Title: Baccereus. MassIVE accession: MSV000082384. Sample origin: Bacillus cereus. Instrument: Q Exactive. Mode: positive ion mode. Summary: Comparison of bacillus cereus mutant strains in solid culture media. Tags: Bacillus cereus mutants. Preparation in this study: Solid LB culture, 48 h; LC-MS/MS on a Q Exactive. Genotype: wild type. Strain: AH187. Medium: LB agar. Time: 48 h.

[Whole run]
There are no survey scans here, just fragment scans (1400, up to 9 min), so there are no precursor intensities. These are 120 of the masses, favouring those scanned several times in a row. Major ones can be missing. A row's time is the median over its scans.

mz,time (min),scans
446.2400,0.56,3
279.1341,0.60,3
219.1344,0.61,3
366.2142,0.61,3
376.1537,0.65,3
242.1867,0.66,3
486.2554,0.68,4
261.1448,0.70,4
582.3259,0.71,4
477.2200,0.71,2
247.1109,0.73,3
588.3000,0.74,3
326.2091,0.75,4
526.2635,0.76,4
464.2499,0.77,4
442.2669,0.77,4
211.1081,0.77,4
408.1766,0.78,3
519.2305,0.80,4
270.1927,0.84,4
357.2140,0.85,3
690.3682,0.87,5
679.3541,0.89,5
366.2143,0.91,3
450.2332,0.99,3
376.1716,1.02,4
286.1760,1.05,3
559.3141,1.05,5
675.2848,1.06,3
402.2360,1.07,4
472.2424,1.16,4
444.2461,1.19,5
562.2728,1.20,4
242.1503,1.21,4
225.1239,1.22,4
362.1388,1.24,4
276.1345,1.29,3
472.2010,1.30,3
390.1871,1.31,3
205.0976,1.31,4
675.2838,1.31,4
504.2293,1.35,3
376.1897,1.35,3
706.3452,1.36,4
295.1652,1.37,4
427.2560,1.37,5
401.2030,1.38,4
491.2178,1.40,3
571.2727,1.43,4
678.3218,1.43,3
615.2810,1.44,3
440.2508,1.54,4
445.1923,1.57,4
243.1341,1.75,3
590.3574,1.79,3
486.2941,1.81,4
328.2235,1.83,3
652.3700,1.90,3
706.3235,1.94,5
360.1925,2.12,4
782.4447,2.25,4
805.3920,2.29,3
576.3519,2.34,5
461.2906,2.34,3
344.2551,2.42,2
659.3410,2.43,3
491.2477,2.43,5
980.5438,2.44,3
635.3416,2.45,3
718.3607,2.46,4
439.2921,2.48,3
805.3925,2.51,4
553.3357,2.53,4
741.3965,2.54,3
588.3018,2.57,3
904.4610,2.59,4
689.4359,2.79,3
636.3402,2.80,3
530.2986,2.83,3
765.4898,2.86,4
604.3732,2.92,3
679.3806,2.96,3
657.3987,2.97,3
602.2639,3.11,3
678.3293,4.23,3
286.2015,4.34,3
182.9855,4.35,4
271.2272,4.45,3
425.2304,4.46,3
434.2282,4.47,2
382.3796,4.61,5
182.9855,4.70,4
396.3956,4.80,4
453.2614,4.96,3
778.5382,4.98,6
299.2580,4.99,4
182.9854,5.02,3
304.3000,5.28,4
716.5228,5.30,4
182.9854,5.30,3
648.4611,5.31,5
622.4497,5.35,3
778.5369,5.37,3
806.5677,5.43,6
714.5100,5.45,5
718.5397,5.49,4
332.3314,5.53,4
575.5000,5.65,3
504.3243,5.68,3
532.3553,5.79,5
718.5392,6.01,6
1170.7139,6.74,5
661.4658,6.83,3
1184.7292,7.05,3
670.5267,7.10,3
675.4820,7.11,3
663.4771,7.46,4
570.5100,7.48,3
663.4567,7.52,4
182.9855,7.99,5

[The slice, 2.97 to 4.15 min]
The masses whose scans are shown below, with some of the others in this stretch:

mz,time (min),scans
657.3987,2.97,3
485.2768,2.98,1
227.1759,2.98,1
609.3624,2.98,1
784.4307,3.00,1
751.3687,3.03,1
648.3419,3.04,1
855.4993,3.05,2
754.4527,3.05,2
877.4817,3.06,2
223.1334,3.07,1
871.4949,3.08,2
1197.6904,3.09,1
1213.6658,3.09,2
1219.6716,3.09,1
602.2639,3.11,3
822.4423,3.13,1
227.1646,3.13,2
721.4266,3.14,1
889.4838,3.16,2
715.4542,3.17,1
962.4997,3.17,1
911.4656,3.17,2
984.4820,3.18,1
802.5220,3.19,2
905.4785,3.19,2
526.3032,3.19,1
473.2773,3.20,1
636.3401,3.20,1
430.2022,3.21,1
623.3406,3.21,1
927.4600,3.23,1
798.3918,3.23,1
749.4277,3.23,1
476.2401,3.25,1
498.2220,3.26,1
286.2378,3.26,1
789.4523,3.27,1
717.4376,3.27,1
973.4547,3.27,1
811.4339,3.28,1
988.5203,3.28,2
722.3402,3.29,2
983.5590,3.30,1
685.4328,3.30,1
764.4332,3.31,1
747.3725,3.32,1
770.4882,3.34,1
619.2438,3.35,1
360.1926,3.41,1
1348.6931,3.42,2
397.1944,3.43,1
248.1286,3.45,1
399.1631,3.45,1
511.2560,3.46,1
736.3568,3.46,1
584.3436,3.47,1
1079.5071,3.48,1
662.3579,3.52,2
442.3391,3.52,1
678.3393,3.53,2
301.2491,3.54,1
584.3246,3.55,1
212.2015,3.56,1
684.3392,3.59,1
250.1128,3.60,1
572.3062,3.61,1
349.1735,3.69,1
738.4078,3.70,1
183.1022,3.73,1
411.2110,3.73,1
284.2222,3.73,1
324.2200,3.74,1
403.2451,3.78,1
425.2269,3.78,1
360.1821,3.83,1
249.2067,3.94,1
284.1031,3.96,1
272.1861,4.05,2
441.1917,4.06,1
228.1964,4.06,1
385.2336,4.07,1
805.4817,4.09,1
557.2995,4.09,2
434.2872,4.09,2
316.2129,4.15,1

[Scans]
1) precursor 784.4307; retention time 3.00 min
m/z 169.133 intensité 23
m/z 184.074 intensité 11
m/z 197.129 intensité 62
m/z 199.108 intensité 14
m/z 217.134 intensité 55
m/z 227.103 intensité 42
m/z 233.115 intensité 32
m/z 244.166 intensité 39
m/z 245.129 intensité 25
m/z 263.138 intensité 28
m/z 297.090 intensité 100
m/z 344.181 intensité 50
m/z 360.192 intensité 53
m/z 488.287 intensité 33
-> Unassigned.

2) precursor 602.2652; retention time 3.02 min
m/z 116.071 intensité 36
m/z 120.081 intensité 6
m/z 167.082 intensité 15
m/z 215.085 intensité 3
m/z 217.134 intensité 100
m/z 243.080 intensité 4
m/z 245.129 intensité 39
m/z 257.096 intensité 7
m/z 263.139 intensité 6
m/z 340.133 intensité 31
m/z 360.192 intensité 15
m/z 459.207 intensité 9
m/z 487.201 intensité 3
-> Fragment formulas: 245.129 C14H17N2O2+, 217.134 C13H17N2O+, 116.071 C5H10NO2+. Likely formula C29H39N5O7S ([M+H]+, ion C29H40N5O7S+). (p = 1.00).
Candidates for C29H39N5O7S [M+H]+, with the chance of each:
CSCCC(NC(=O)C1CCC(=O)N1)C(=O)N1CCCC1C(=O)NC(Cc1ccccc1)C(=O)N1CCCC1C(=O)O (in silico) (0.22)
not listed (0.78)

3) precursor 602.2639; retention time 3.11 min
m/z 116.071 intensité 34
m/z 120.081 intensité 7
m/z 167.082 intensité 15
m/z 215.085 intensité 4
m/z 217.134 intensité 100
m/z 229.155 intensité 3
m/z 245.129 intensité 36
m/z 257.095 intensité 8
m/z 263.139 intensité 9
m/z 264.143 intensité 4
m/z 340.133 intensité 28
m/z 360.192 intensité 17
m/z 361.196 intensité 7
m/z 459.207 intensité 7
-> Peaks explained: 245.129 C14H17N2O2+, 217.134 C13H17N2O+. Likely formula C29H39N5O7S ([M+H]+, ion C29H40N5O7S+). (p = 1.00).
Candidates for C29H39N5O7S [M+H]+, with the chance of each:
CSCCC(NC(=O)C1CCC(=O)N1)C(=O)N1CCCC1C(=O)NC(Cc1ccccc1)C(=O)N1CCCC1C(=O)O (in silico) (0.22)
not listed (0.78)

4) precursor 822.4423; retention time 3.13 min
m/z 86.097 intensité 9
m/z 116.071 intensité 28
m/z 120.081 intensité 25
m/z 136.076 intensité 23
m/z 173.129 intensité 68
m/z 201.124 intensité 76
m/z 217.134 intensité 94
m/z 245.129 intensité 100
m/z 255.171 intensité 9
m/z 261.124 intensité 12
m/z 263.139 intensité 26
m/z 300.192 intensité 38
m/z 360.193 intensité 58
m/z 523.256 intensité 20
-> Fragment formulas: 245.129 C14H17N2O2+, 217.134 C13H17N2O+. Likely formula C42H59N7O10 ([M+H]+, ion C42H60N7O10+). (p = 0.97). Likely class: Carboxylic acids and derivatives.
Candidates for C42H59N7O10 [M+H]+, with the chance of each:
CC(C)CC(NC(=O)C(N)CO)C(=O)NC(C(=O)NC(Cc1ccc(O)cc1)C(=O)N1CCCC1C(=O)NC(Cc1ccccc1)C(=O)N1CCCC1C(=O)O)C(C)C (in silico) (0.08)
CCC(C)C(NC(=O)C(N)CO)C(=O)NC(C(=O)NC(Cc1ccc(O)cc1)C(=O)N1CCCC1C(=O)NC(Cc1ccccc1)C(=O)N1CCCC1C(=O)O)C(C)C (in silico) (0.03)
not listed (0.89)

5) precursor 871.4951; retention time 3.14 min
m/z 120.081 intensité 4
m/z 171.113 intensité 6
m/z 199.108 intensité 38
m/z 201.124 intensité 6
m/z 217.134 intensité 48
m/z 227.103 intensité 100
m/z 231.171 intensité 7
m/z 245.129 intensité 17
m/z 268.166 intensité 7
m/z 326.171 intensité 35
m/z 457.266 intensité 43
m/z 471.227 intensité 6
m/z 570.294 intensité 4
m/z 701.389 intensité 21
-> Peaks explained: 227.103 C10H15N2O4+, 217.134 C13H17N2O+, 199.108 C9H15N2O3+. Likely formula C43H66N8O11 ([M+H]+, ion C43H67N8O11+). (p = 0.98)

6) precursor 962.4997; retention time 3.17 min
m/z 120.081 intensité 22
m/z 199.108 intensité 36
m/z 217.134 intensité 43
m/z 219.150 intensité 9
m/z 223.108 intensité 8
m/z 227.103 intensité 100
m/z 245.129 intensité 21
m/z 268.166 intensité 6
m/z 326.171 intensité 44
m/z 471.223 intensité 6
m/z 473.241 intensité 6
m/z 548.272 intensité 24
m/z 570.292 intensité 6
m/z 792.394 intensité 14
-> Assigned ions: 326.171 C15H24N3O5+, 227.103 C10H15N2O4+, 217.134 C13H17N2O+. Likely formula C48H67N9O12 ([M+H]+, ion C48H68N9O12+). (p = 0.93). Likely class: Carboxylic acids and derivatives.
Candidates for C48H67N9O12 [M+H]+, with the chance of each:
CC(NC(=O)C(N)C(C)C)C(=O)N1CCCC1C(=O)NC(Cc1ccccc1)C(=O)N1CCCC1C(=O)NC(CCC(=O)O)C(=O)NC(C(=O)NC(Cc1ccccc1)C(=O)NCC(=O)O)C(C)C (in silico) (0.11)
not listed (0.89)

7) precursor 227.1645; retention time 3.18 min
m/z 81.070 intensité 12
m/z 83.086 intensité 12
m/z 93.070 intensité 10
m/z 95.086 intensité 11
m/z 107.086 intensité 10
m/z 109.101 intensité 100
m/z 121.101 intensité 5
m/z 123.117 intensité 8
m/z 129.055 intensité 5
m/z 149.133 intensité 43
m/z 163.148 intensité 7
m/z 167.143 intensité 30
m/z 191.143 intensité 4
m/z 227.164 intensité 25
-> Fragments: 167.143 C11H19O+, 149.133 C11H17+, 109.101 C8H13+, 95.086 C7H11+, 83.086 C6H11+, 81.070 C6H9+. The ion is C13H23O3+. (p = 0.99)

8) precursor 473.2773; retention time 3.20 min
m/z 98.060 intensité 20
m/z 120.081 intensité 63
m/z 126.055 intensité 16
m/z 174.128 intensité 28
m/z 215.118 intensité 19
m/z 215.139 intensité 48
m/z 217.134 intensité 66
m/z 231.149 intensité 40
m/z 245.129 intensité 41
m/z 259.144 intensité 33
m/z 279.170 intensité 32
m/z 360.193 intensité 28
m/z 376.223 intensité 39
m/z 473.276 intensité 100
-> Likely formula C25H36N4O5 ([M+H]+, ion C25H37N4O5+). (p = 0.99). Likely class: Polypeptides.
Candidates for C25H36N4O5 [M+H]+, with the chance of each:
CC(C)CC(NC(=O)C(Cc1ccccc1)NC(=O)C1CCCN1C(=O)C1CCCN1)C(=O)O (in silico) (0.09)
CCC(C)C(NC(=O)C(Cc1ccccc1)NC(=O)C1CCCN1C(=O)C1CCCN1)C(=O)O (in silico) (0.06)
not listed (0.85)

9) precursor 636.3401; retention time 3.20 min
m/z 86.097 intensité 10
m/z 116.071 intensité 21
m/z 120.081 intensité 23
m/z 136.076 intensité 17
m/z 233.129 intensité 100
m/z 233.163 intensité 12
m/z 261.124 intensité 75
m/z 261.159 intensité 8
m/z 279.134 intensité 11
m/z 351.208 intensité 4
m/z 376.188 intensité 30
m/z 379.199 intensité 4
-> Assigned ions: 376.188 C19H26N3O5+, 261.124 C14H17N2O3+, 233.129 C13H17N2O2+, 136.076 C8H10NO+, 120.081 C8H10N+, 116.071 C5H10NO2+. Likely formula C34H45N5O7 ([M+H]+, ion C34H46N5O7+). (p = 1.00).
Candidates for C34H45N5O7 [M+H]+, with the chance of each:
CC(C)CC(NC(=O)C(N)Cc1ccccc1)C(=O)N1CCCC1C(=O)NC(Cc1ccc(O)cc1)C(=O)N1CCCC1C(=O)O (in silico) (0.06)
CCC(C)C(NC(=O)C(N)Cc1ccccc1)C(=O)N1CCCC1C(=O)NC(Cc1ccc(O)cc1)C(=O)N1CCCC1C(=O)O (in silico) (0.05)
not listed (0.89)

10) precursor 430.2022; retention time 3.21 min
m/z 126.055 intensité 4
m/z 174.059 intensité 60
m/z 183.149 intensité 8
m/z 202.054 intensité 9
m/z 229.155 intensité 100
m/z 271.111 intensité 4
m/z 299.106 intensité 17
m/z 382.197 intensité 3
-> Peaks explained: 299.106 C13H19N2O4S+, 229.155 C11H21N2O3+, 202.054 C8H12NO3S+, 183.149 C10H19N2O+, 174.059 C7H12NO2S+. Likely formula C19H31N3O6S ([M+H]+, ion C19H32N3O6S+). (p = 0.92) Likely class: Carboxylic acids and derivatives.

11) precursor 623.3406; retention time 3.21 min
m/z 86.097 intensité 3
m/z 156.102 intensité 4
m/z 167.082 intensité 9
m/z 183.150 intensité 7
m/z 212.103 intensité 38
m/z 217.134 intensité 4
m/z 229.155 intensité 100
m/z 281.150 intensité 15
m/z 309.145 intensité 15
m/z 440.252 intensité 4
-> Fragments: 281.150 C14H21N2O4+, 229.155 C11H21N2O3+, 212.103 C9H14N3O3+. Likely formula C29H46N6O9 ([M+H]+, ion C29H47N6O9+). (p = 0.98)

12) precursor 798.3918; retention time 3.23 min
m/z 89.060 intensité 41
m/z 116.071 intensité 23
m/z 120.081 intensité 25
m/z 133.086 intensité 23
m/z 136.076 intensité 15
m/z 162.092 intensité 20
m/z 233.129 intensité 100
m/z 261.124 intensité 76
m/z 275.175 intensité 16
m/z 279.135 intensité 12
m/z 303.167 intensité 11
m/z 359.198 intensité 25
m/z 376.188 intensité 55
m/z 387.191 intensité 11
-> Low-mass fragments fit 136.076 C8H10NO+, 133.086 C6H13O3+, 120.081 C8H10N+, 116.071 C5H10NO2+, 89.060 C4H9O2+. Often a marker: 133.086 (polyethylene glycol unit), 120.081 (phenylalanine immonium), 89.060 (polyethylene glycol unit); isomers are possible.

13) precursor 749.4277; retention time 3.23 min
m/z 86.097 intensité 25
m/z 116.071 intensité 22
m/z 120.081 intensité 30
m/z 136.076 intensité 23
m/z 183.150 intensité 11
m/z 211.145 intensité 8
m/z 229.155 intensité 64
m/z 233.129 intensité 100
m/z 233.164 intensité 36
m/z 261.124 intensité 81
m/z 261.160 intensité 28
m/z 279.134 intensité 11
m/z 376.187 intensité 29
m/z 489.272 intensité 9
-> Assigned ions: 261.124 C14H17N2O3+, 233.129 C13H17N2O2+. Likely formula C40H56N6O8 ([M+H]+, ion C40H57N6O8+). (p = 0.96) Likely class: Polypeptides.

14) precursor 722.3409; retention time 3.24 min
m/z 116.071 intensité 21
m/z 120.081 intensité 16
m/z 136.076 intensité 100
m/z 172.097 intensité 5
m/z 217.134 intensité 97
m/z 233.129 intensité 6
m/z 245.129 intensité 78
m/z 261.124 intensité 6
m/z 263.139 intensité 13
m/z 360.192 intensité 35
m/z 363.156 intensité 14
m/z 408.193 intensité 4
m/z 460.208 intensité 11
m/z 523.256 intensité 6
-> Fragment formulas: 217.134 C13H17N2O+, 136.076 C8H10NO+. Likely formula C37H47N5O10 ([M+H]+, ion C37H48N5O10+). (p = 0.97)

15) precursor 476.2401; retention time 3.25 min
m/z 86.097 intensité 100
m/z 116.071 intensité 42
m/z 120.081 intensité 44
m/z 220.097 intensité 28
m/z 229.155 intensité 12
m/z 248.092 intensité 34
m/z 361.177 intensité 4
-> Assigned product ions: 248.092 C13H14NO4+, 120.081 C8H10N+, 116.071 C5H10NO2+, 86.097 C5H12N+. Likely formula C24H33N3O7 ([M+H]+, ion C24H34N3O7+). (p = 1.00). Likely class: Carboxylic acids and derivatives.
Candidates for C24H33N3O7 [M+H]+, with the chance of each:
CC(C)CC(NC(=O)C(Cc1ccccc1)NC(=O)CCC(=O)O)C(=O)N1CCCC1C(=O)O (in silico) (0.13)
CCC(C)C(NC(=O)C(Cc1ccccc1)NC(=O)CCC(=O)O)C(=O)N1CCCC1C(=O)O (in silico) (0.10)
not listed (0.77)

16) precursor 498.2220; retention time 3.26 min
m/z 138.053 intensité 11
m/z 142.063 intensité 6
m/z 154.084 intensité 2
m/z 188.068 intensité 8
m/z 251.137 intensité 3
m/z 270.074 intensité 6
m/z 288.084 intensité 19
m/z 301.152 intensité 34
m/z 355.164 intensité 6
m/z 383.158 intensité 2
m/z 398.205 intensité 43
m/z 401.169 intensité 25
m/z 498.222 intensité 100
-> Appears at about the same time as scan 15, and together they fit one molecule, C24H33N3O7, as [M+H]+ there and [M+Na]+ here. So this ion is probably C24H33N3NaO7+.
Candidates for C24H33N3O7 [M+Na]+, with the chance of each:
CCC(C)C(NC(=O)C(Cc1ccccc1)NC(=O)CCC(=O)O)C(=O)N1CCCC1C(=O)O (in silico) (0.09)
CC(C)CC(NC(=O)C(Cc1ccccc1)NC(=O)CCC(=O)O)C(=O)N1CCCC1C(=O)O (in silico) (0.08)
not listed (0.83)

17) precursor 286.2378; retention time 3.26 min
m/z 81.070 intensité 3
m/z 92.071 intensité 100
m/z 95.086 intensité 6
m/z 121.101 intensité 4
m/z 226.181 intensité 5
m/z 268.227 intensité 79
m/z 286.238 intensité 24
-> Peaks explained: 268.227 C16H30NO2+, 226.181 C13H24NO2+, 95.086 C7H11+, 92.071 C3H10NO2+. Likely formula C16H31NO3 ([M+H]+, ion C16H32NO3+). (p = 0.82)

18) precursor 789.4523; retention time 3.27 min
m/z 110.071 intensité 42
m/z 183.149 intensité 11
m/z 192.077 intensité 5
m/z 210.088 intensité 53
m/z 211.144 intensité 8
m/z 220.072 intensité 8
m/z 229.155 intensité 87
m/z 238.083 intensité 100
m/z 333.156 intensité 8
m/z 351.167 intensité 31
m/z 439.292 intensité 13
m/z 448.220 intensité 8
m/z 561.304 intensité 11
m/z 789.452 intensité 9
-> Assigned product ions: 238.083 C10H12N3O4+, 229.155 C11H21N2O3+. Likely formula C38H60N8O10 ([M+H]+, ion C38H61N8O10+). (p = 0.90)

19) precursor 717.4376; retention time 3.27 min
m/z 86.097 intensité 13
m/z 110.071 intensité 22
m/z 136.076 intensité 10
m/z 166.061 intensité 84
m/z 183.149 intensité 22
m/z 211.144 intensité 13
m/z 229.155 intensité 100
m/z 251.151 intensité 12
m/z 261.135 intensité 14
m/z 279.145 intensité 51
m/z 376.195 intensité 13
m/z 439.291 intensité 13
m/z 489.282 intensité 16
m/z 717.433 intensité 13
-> Low-mass fragments fit 136.076 C8H10NO+, 110.071 C5H8N3+, 86.097 C5H12N+. Often a marker: 110.071 (histidine immonium); isomers are possible.

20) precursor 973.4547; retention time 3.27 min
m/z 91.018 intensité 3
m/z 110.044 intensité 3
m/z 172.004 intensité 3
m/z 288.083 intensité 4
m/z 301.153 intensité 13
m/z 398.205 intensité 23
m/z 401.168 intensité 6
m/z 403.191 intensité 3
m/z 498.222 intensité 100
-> Appears at about the same time as scan 15, and the two masses fit one molecule, C24H33N3O7, as [M+H]+ there and [2M+Na]+ here. The ion is then C48H66N6NaO14+.

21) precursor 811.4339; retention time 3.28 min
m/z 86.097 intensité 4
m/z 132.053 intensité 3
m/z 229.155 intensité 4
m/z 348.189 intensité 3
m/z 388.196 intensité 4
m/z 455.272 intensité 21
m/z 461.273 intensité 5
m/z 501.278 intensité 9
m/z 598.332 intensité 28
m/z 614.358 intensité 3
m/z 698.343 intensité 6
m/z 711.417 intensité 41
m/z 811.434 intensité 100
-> Appears at about the same time as scan 18, and together they fit one molecule, C38H60N8O10, as [M+H]+ there and [M+Na]+ here. So this ion is probably C38H60N8NaO10+.

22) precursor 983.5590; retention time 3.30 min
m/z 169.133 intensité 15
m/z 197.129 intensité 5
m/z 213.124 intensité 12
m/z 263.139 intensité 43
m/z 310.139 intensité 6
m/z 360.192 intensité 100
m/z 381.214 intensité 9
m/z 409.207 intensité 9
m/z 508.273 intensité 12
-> Tentative composition C48H75N10O12+. Another ion of the same compound would help confirm this. (p = 0.58)

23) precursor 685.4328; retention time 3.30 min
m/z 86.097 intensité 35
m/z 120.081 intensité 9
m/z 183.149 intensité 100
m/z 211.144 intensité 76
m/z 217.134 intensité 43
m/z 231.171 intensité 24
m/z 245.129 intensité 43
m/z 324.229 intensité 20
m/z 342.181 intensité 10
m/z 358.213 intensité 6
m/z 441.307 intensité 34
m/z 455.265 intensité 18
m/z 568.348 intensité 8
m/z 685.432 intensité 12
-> Assigned ions: 441.307 C22H41N4O5+, 245.129 C14H17N2O2+, 217.134 C13H17N2O+, 211.144 C11H19N2O2+, 183.149 C10H19N2O+, 86.097 C5H12N+. Likely formula C36H56N6O7 ([M+H]+, ion C36H57N6O7+). (p = 0.98) Likely class: Polypeptides.

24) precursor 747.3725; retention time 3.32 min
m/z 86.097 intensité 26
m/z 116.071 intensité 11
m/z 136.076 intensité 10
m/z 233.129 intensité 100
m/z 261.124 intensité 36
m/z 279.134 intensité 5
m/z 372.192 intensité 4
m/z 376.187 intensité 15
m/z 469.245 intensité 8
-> Fragment formulas: 376.187 C19H26N3O5+, 261.124 C14H17N2O3+, 233.129 C13H17N2O2+, 136.076 C8H10NO+, 116.071 C5H10NO2+, 86.097 C5H12N+. Likely formula C39H50N6O9 ([M+H]+, ion C39H51N6O9+). (p = 0.97). Likely class: Polypeptides.
Candidates for C39H50N6O9 [M+H]+, with the chance of each:
CC(C)CC(NC(=O)C(Cc1ccccc1)NC(=O)C1CCC(=O)N1)C(=O)N1CCCC1C(=O)NC(Cc1ccc(O)cc1)C(=O)N1CCCC1C(=O)O (in silico) (0.18)
not listed (0.82)

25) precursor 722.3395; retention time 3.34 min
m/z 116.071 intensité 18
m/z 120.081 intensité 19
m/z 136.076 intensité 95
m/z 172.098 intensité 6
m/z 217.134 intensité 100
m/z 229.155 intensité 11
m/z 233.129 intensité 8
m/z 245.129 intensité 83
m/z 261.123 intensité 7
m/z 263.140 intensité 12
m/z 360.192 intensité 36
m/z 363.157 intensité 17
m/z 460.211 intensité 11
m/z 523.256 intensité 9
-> Fragments: 217.134 C13H17N2O+, 136.076 C8H10NO+. Likely formula C37H47N5O10 ([M+H]+, ion C37H48N5O10+). (p = 0.97)

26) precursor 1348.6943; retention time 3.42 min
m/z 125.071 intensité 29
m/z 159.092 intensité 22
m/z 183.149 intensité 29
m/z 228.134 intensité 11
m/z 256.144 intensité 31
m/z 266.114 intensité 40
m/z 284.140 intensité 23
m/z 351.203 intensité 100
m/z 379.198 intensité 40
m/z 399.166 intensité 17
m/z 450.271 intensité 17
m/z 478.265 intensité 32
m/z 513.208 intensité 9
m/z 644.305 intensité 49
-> Peaks explained: 266.114 C12H16N3O4+, 256.144 C15H18N3O+. Tentative composition C63H94N15O18+. (p = 0.61)

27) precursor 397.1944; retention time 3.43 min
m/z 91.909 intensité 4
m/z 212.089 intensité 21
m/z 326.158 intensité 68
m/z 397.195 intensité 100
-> Peaks explained: 326.158 C14H25NNaO6+, 212.089 C8H15NNaO4+. Tentative composition C17H30N2NaO7+. (p = 0.64)

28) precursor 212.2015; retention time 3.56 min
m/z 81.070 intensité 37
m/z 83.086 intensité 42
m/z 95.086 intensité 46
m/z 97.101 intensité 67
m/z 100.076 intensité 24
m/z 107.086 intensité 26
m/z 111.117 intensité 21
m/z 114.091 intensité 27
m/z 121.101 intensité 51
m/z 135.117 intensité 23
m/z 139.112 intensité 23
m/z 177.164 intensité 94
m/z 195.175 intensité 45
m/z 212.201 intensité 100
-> Precursor loses NH3 to 195.175, H2O + NH3 to 177.164. Fragments: 195.175 C13H23O+, 177.164 C13H21+, 97.101 C7H13+, 95.086 C7H11+, 83.086 C6H11+, 81.070 C6H9+. A weak lead: FA 13:1 amide, C13H25NO, [M+H]+. (p = 0.60)

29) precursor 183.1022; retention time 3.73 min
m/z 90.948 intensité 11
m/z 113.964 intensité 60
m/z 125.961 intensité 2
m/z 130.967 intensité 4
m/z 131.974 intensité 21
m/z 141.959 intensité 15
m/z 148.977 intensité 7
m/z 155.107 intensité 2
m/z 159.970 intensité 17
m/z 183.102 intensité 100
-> Reads as inorganic or metal-containing ion. (p = 0.80)

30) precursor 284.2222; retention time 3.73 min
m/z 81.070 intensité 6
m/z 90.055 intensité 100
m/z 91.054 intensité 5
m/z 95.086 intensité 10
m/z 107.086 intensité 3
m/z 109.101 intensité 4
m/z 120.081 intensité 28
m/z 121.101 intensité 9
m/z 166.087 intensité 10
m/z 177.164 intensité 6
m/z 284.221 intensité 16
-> Assigned ions: 177.164 C13H21+, 121.101 C9H13+, 120.081 C8H10N+, 95.086 C7H11+, 90.055 C3H8NO2+, 81.070 C6H9+. Likely formula C16H29NO3 ([M+H]+, ion C16H30NO3+). (p = 0.91) Likely class: Carboxylic acids and derivatives.

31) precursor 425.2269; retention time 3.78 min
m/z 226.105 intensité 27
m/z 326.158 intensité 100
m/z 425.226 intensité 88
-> Assigned product ions: 326.158 C14H25NNaO6+, 226.105 C9H17NNaO4+. Likely formula C19H34N2O7 ([M+Na]+, ion C19H34N2NaO7+). (p = 0.96).
Candidates for C19H34N2O7 [M+Na]+, with the chance of each:
CC(C)CC(O)C(=O)NC(C)C(=O)OC(C(=O)NC(C(=O)O)C(C)C)C(C)C (0.14)
not listed (0.86)

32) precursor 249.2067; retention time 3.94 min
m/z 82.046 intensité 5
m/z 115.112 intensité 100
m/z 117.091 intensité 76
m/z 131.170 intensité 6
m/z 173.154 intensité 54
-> Likely formula C13H28O4 ([M+H]+, ion C13H29O4+). (p = 0.77). Likely class: Organooxygen compounds.
Candidates for C13H28O4 [M+H]+, with the chance of each:
Tri(propylene glycol) butyl ether, CCCCOCC(C)OCC(C)OCC(C)O (0.28)
1-[1-(2-butoxypropoxy)propan-2-yloxy]propan-2-ol, CCCCOC(C)COCC(C)OCC(C)O (0.11)
1-[1-(3-methoxyhexan-2-yloxy)propan-2-yloxy]propan-2-ol, CCCC(OC)C(C)OCC(C)OCC(C)O (0.04)
2-[2-(2-butoxypropoxy)propoxy]propan-1-ol, CCCCOC(C)COC(C)COC(C)CO (0.04)
not listed (0.53)

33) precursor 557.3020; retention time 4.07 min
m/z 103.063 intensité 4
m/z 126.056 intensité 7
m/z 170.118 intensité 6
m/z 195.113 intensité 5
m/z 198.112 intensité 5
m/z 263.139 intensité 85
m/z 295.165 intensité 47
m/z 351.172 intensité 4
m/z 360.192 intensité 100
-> Low-mass fragments fit 170.118 C9H16NO2+, 126.056 C6H8NO2+. Formula candidates: C34H41N2O5+ 0.36.

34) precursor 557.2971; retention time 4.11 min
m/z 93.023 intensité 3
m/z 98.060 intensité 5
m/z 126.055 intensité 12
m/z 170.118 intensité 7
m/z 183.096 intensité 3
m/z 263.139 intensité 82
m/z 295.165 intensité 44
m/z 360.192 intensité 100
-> Fragment formulas: 360.192 C19H26N3O4+, 263.139 C14H19N2O3+. Likely formula C29H40N4O7 ([M+H]+, ion C29H41N4O7+). (p = 0.99)

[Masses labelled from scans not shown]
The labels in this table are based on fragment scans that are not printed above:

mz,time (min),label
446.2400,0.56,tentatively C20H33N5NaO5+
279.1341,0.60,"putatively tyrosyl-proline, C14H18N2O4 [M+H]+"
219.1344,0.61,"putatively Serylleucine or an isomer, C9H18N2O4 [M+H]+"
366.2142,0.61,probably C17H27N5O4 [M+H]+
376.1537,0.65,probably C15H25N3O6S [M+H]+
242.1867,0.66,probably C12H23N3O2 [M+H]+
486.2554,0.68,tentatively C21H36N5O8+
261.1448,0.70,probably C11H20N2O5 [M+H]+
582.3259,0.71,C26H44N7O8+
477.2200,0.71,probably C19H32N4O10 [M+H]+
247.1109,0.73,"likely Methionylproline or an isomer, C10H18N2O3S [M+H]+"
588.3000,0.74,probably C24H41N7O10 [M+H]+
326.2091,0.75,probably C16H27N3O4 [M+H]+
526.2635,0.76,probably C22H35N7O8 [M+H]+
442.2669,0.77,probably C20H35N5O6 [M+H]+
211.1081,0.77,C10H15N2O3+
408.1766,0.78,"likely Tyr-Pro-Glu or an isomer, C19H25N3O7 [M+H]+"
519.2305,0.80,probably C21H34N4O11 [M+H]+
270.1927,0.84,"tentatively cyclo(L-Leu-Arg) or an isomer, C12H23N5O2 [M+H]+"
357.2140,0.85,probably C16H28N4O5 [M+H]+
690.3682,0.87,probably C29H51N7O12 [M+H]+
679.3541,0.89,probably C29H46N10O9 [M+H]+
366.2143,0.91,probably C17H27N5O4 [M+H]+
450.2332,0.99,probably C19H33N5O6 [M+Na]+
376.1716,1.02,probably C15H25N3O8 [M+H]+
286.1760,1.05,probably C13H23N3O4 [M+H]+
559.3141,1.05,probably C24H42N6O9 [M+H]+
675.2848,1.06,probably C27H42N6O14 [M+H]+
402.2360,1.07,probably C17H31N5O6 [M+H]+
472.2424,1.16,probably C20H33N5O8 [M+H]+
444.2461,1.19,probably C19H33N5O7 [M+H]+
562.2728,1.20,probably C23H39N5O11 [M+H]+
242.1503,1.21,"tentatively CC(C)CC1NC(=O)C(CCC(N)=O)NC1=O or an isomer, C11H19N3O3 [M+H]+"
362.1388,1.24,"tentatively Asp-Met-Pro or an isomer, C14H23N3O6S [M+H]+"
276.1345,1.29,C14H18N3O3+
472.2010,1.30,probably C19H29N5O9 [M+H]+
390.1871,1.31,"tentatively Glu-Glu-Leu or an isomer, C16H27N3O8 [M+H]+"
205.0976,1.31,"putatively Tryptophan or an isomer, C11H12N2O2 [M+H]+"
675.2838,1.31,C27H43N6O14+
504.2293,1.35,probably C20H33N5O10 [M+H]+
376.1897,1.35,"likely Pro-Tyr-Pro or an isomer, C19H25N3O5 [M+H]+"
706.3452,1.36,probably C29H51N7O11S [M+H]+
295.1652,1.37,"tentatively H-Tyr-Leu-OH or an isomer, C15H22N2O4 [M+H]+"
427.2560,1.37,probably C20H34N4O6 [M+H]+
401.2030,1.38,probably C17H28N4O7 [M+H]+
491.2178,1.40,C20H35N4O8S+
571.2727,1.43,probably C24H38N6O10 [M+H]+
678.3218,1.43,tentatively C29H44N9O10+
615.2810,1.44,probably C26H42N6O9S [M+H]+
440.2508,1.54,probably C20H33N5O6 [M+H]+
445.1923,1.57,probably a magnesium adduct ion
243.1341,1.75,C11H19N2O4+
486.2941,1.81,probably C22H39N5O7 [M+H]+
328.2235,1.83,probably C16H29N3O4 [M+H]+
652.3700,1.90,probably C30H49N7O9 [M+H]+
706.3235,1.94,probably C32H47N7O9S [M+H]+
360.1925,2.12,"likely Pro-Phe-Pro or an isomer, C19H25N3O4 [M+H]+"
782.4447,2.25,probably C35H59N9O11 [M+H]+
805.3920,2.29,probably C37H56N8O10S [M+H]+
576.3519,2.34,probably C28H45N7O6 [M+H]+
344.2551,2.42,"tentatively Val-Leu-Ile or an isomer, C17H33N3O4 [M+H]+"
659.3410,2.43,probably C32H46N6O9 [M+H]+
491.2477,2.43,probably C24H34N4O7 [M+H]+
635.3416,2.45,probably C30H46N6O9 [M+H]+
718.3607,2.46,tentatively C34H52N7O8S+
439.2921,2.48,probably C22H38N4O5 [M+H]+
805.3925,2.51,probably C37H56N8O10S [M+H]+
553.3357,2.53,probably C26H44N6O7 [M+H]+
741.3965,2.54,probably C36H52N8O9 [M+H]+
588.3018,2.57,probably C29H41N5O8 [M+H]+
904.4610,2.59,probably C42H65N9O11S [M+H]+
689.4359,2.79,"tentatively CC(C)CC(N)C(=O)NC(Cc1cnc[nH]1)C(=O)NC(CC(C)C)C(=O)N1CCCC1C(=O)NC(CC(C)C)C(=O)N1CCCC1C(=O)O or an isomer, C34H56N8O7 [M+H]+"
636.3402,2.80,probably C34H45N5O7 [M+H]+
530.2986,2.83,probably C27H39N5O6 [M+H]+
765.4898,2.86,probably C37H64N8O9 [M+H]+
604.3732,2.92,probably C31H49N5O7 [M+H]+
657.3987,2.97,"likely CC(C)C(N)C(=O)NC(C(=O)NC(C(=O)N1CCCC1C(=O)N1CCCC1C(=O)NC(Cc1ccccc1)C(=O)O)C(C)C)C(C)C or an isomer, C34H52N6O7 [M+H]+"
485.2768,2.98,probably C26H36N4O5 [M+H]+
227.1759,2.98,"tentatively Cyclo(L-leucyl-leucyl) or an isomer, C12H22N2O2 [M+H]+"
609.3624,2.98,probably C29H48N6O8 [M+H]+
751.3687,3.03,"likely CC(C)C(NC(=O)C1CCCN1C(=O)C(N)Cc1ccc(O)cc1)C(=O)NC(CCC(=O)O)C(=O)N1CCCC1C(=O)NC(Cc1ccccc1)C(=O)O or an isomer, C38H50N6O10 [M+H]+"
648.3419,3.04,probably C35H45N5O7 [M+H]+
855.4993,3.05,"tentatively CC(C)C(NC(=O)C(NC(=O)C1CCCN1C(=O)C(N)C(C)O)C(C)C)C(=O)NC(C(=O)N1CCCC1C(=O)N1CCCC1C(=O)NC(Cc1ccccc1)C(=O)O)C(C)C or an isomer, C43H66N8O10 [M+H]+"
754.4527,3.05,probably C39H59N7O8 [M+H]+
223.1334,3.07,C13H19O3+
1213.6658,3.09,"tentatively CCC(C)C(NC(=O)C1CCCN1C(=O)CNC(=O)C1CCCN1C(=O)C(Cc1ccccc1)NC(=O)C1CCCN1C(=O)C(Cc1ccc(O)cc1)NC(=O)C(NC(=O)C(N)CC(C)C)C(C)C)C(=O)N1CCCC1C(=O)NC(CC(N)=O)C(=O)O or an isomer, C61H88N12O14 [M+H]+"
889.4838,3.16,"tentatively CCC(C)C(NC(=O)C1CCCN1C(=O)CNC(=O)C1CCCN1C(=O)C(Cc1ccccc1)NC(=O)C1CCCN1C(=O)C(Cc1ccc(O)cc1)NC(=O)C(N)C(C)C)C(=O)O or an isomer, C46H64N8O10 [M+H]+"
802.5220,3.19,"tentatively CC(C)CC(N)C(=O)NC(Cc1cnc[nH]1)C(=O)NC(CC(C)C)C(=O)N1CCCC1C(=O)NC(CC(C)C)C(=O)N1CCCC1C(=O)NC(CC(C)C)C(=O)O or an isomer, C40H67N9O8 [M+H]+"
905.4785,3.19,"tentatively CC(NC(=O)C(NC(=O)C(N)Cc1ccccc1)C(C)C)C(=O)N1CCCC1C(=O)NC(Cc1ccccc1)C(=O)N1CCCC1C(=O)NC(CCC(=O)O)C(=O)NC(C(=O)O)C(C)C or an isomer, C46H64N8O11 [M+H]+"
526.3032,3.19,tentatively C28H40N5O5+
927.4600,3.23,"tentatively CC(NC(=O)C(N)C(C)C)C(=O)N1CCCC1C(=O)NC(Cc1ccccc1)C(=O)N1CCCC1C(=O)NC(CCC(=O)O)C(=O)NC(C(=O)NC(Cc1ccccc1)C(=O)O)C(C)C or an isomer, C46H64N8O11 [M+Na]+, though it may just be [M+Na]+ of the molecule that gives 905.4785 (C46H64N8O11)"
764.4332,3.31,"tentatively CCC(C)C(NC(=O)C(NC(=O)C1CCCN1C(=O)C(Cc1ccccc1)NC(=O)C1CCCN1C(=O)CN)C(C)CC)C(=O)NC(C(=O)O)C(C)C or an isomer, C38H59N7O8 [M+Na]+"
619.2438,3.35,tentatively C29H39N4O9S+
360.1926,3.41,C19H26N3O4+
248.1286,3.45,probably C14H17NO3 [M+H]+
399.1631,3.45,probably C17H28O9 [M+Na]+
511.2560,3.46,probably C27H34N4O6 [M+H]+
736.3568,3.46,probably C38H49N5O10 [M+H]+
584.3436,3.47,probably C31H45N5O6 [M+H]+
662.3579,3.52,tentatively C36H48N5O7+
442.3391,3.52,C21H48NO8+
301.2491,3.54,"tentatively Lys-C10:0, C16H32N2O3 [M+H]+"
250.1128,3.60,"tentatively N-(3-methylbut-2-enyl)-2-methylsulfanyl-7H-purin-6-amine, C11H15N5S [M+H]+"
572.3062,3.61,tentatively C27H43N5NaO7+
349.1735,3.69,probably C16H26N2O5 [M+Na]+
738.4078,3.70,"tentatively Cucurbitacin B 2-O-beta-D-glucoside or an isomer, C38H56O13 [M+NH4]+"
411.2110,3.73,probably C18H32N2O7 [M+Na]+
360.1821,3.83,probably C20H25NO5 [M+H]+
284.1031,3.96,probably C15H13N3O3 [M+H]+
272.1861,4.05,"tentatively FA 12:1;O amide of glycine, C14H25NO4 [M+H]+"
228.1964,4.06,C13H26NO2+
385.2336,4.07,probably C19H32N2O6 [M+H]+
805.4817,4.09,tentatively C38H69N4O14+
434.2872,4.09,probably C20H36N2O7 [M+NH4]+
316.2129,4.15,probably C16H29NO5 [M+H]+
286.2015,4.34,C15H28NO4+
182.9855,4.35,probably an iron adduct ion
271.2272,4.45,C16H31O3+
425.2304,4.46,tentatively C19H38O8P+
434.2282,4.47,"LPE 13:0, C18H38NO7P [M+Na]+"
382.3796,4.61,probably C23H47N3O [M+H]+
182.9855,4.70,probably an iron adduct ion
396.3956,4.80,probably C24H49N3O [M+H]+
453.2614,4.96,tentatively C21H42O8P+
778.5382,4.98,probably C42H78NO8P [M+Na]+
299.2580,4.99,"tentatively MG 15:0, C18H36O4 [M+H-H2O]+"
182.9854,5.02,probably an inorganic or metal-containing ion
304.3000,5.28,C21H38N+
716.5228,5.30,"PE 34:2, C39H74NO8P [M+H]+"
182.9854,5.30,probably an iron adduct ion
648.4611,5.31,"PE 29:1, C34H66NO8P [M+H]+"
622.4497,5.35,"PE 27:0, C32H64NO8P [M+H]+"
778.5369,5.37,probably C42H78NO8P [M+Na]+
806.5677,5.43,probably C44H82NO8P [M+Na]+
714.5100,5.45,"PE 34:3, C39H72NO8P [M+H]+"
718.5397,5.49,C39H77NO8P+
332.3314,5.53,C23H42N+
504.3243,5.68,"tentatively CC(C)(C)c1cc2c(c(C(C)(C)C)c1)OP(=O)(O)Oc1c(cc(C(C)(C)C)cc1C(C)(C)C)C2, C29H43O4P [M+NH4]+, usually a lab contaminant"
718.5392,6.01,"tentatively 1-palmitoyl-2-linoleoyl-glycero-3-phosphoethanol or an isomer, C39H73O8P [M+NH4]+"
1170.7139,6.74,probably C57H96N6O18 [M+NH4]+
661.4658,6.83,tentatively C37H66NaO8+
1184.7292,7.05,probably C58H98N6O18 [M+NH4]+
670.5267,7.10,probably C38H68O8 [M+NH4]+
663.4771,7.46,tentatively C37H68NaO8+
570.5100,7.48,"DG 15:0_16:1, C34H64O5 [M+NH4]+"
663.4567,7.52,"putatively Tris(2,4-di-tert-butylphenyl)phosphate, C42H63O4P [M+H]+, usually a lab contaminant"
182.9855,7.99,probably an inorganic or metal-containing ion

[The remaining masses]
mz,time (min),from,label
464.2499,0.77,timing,probably [M+Na]+ of the molecule that gives 442.2669 (C20H35N5O6)
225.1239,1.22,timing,probably [M+H-NH3]+ of the molecule that gives 242.1503 (tentatively CC(C)CC1NC(=O)C(CCC(N)=O)NC1=O or an isomer)
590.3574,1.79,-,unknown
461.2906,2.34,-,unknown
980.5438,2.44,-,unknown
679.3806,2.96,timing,probably [M+Na]+ of the molecule that gives 657.3987 (C34H52N6O7)
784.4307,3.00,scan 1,unknown
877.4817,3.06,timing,probably [M+Na]+ of the molecule that gives 855.4993 (C43H66N8O10)
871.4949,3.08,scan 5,probably C43H66N8O11 [M+H]+
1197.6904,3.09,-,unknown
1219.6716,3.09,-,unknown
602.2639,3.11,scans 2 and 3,probably C29H39N5O7S [M+H]+
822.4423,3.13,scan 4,probably C42H59N7O10 [M+H]+
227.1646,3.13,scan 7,C13H23O3+
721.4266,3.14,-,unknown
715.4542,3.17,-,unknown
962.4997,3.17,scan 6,probably C48H67N9O12 [M+H]+
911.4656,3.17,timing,probably [M+Na]+ of the molecule that gives 889.4838 (C46H64N8O10)
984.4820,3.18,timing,probably [M+Na]+ of the molecule that gives 962.4997 (C48H67N9O12)
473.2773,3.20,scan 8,probably C25H36N4O5 [M+H]+
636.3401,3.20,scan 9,probably C34H45N5O7 [M+H]+
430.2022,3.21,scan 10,probably C19H31N3O6S [M+H]+
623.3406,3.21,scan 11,probably C29H46N6O9 [M+H]+
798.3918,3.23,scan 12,unknown
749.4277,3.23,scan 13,probably C40H56N6O8 [M+H]+
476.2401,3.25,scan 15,probably C24H33N3O7 [M+H]+
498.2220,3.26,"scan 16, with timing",probably [M+Na]+ of the molecule that gives 476.2401 (C24H33N3O7)
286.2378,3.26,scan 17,probably C16H31NO3 [M+H]+
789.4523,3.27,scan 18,probably C38H60N8O10 [M+H]+
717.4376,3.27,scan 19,unknown
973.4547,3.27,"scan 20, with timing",probably [2M+Na]+ of the molecule that gives 476.2401 (C24H33N3O7)
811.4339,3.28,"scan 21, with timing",probably [M+Na]+ of the molecule that gives 789.4523 (C38H60N8O10)
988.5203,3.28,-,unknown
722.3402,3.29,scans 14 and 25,probably C37H47N5O10 [M+H]+
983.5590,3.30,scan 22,tentatively C48H75N10O12+
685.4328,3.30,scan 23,probably C36H56N6O7 [M+H]+
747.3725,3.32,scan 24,probably C39H50N6O9 [M+H]+
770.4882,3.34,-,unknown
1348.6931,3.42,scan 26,tentatively C63H94N15O18+
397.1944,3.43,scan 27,tentatively C17H30N2NaO7+
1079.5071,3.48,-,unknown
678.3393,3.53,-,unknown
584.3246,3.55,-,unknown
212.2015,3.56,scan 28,"tentatively FA 13:1 amide, C13H25NO [M+H]+, usually a lab contaminant"
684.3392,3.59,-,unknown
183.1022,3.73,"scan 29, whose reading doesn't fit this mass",unknown
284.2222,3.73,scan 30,probably C16H29NO3 [M+H]+
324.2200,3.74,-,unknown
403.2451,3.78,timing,probably [M+H]+ of the molecule that gives 425.2269 (C19H34N2O7)
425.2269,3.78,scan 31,probably C19H34N2O7 [M+Na]+
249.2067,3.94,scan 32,probably C13H28O4 [M+H]+
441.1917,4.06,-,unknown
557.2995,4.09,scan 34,probably C29H40N4O7 [M+H]+
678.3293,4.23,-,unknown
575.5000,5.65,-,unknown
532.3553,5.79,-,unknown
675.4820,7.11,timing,probably [M+Na]+ of the molecule that gives 670.5267 (C38H68O8)

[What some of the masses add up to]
- At 0.77 min, 2 masses probably come from one molecule, C20H35N5O6: 442.2669 [M+H]+ and 464.2499 [M+Na]+.
- At 1.21 min, 2 masses probably come from one molecule, tentatively CC(C)CC1NC(=O)C(CCC(N)=O)NC1=O or an isomer (C11H19N3O3): 242.1503 [M+H]+ and 225.1239 [M+H-NH3]+.
- At 2.97 min, 2 masses probably come from one molecule, likely CC(C)C(N)C(=O)NC(C(=O)NC(C(=O)N1CCCC1C(=O)N1CCCC1C(=O)NC(Cc1ccccc1)C(=O)O)C(C)C)C(C)C or an isomer (C34H52N6O7): 657.3987 [M+H]+ and 679.3806 [M+Na]+.
- At 3.05 min, 2 masses probably come from one molecule, tentatively CC(C)C(NC(=O)C(NC(=O)C1CCCN1C(=O)C(N)C(C)O)C(C)C)C(=O)NC(C(=O)N1CCCC1C(=O)N1CCCC1C(=O)NC(Cc1ccccc1)C(=O)O)C(C)C or an isomer (C43H66N8O10): 855.4993 [M+H]+ and 877.4817 [M+Na]+.
- At 3.16 min, 2 masses probably come from one molecule, tentatively CCC(C)C(NC(=O)C1CCCN1C(=O)CNC(=O)C1CCCN1C(=O)C(Cc1ccccc1)NC(=O)C1CCCN1C(=O)C(Cc1ccc(O)cc1)NC(=O)C(N)C(C)C)C(=O)O or an isomer (C46H64N8O10): 889.4838 [M+H]+ and 911.4656 [M+Na]+.
- At 3.17 min, 2 masses probably come from one molecule, C48H67N9O12: 962.4997 [M+H]+ and 984.4820 [M+Na]+.
- At 3.25 min, 3 masses probably come from one molecule, C24H33N3O7: 476.2401 [M+H]+, 498.2220 [M+Na]+ and 973.4547 [2M+Na]+.
- At 3.27 min, 2 masses probably come from one molecule, C38H60N8O10: 789.4523 [M+H]+ and 811.4339 [M+Na]+.
- At 3.78 min, 2 masses probably come from one molecule, C19H34N2O7: 425.2269 [M+Na]+ and 403.2451 [M+H]+.
- At 7.10 min, 2 masses probably come from one molecule, C38H68O8: 670.5267 [M+NH4]+ and 675.4820 [M+Na]+.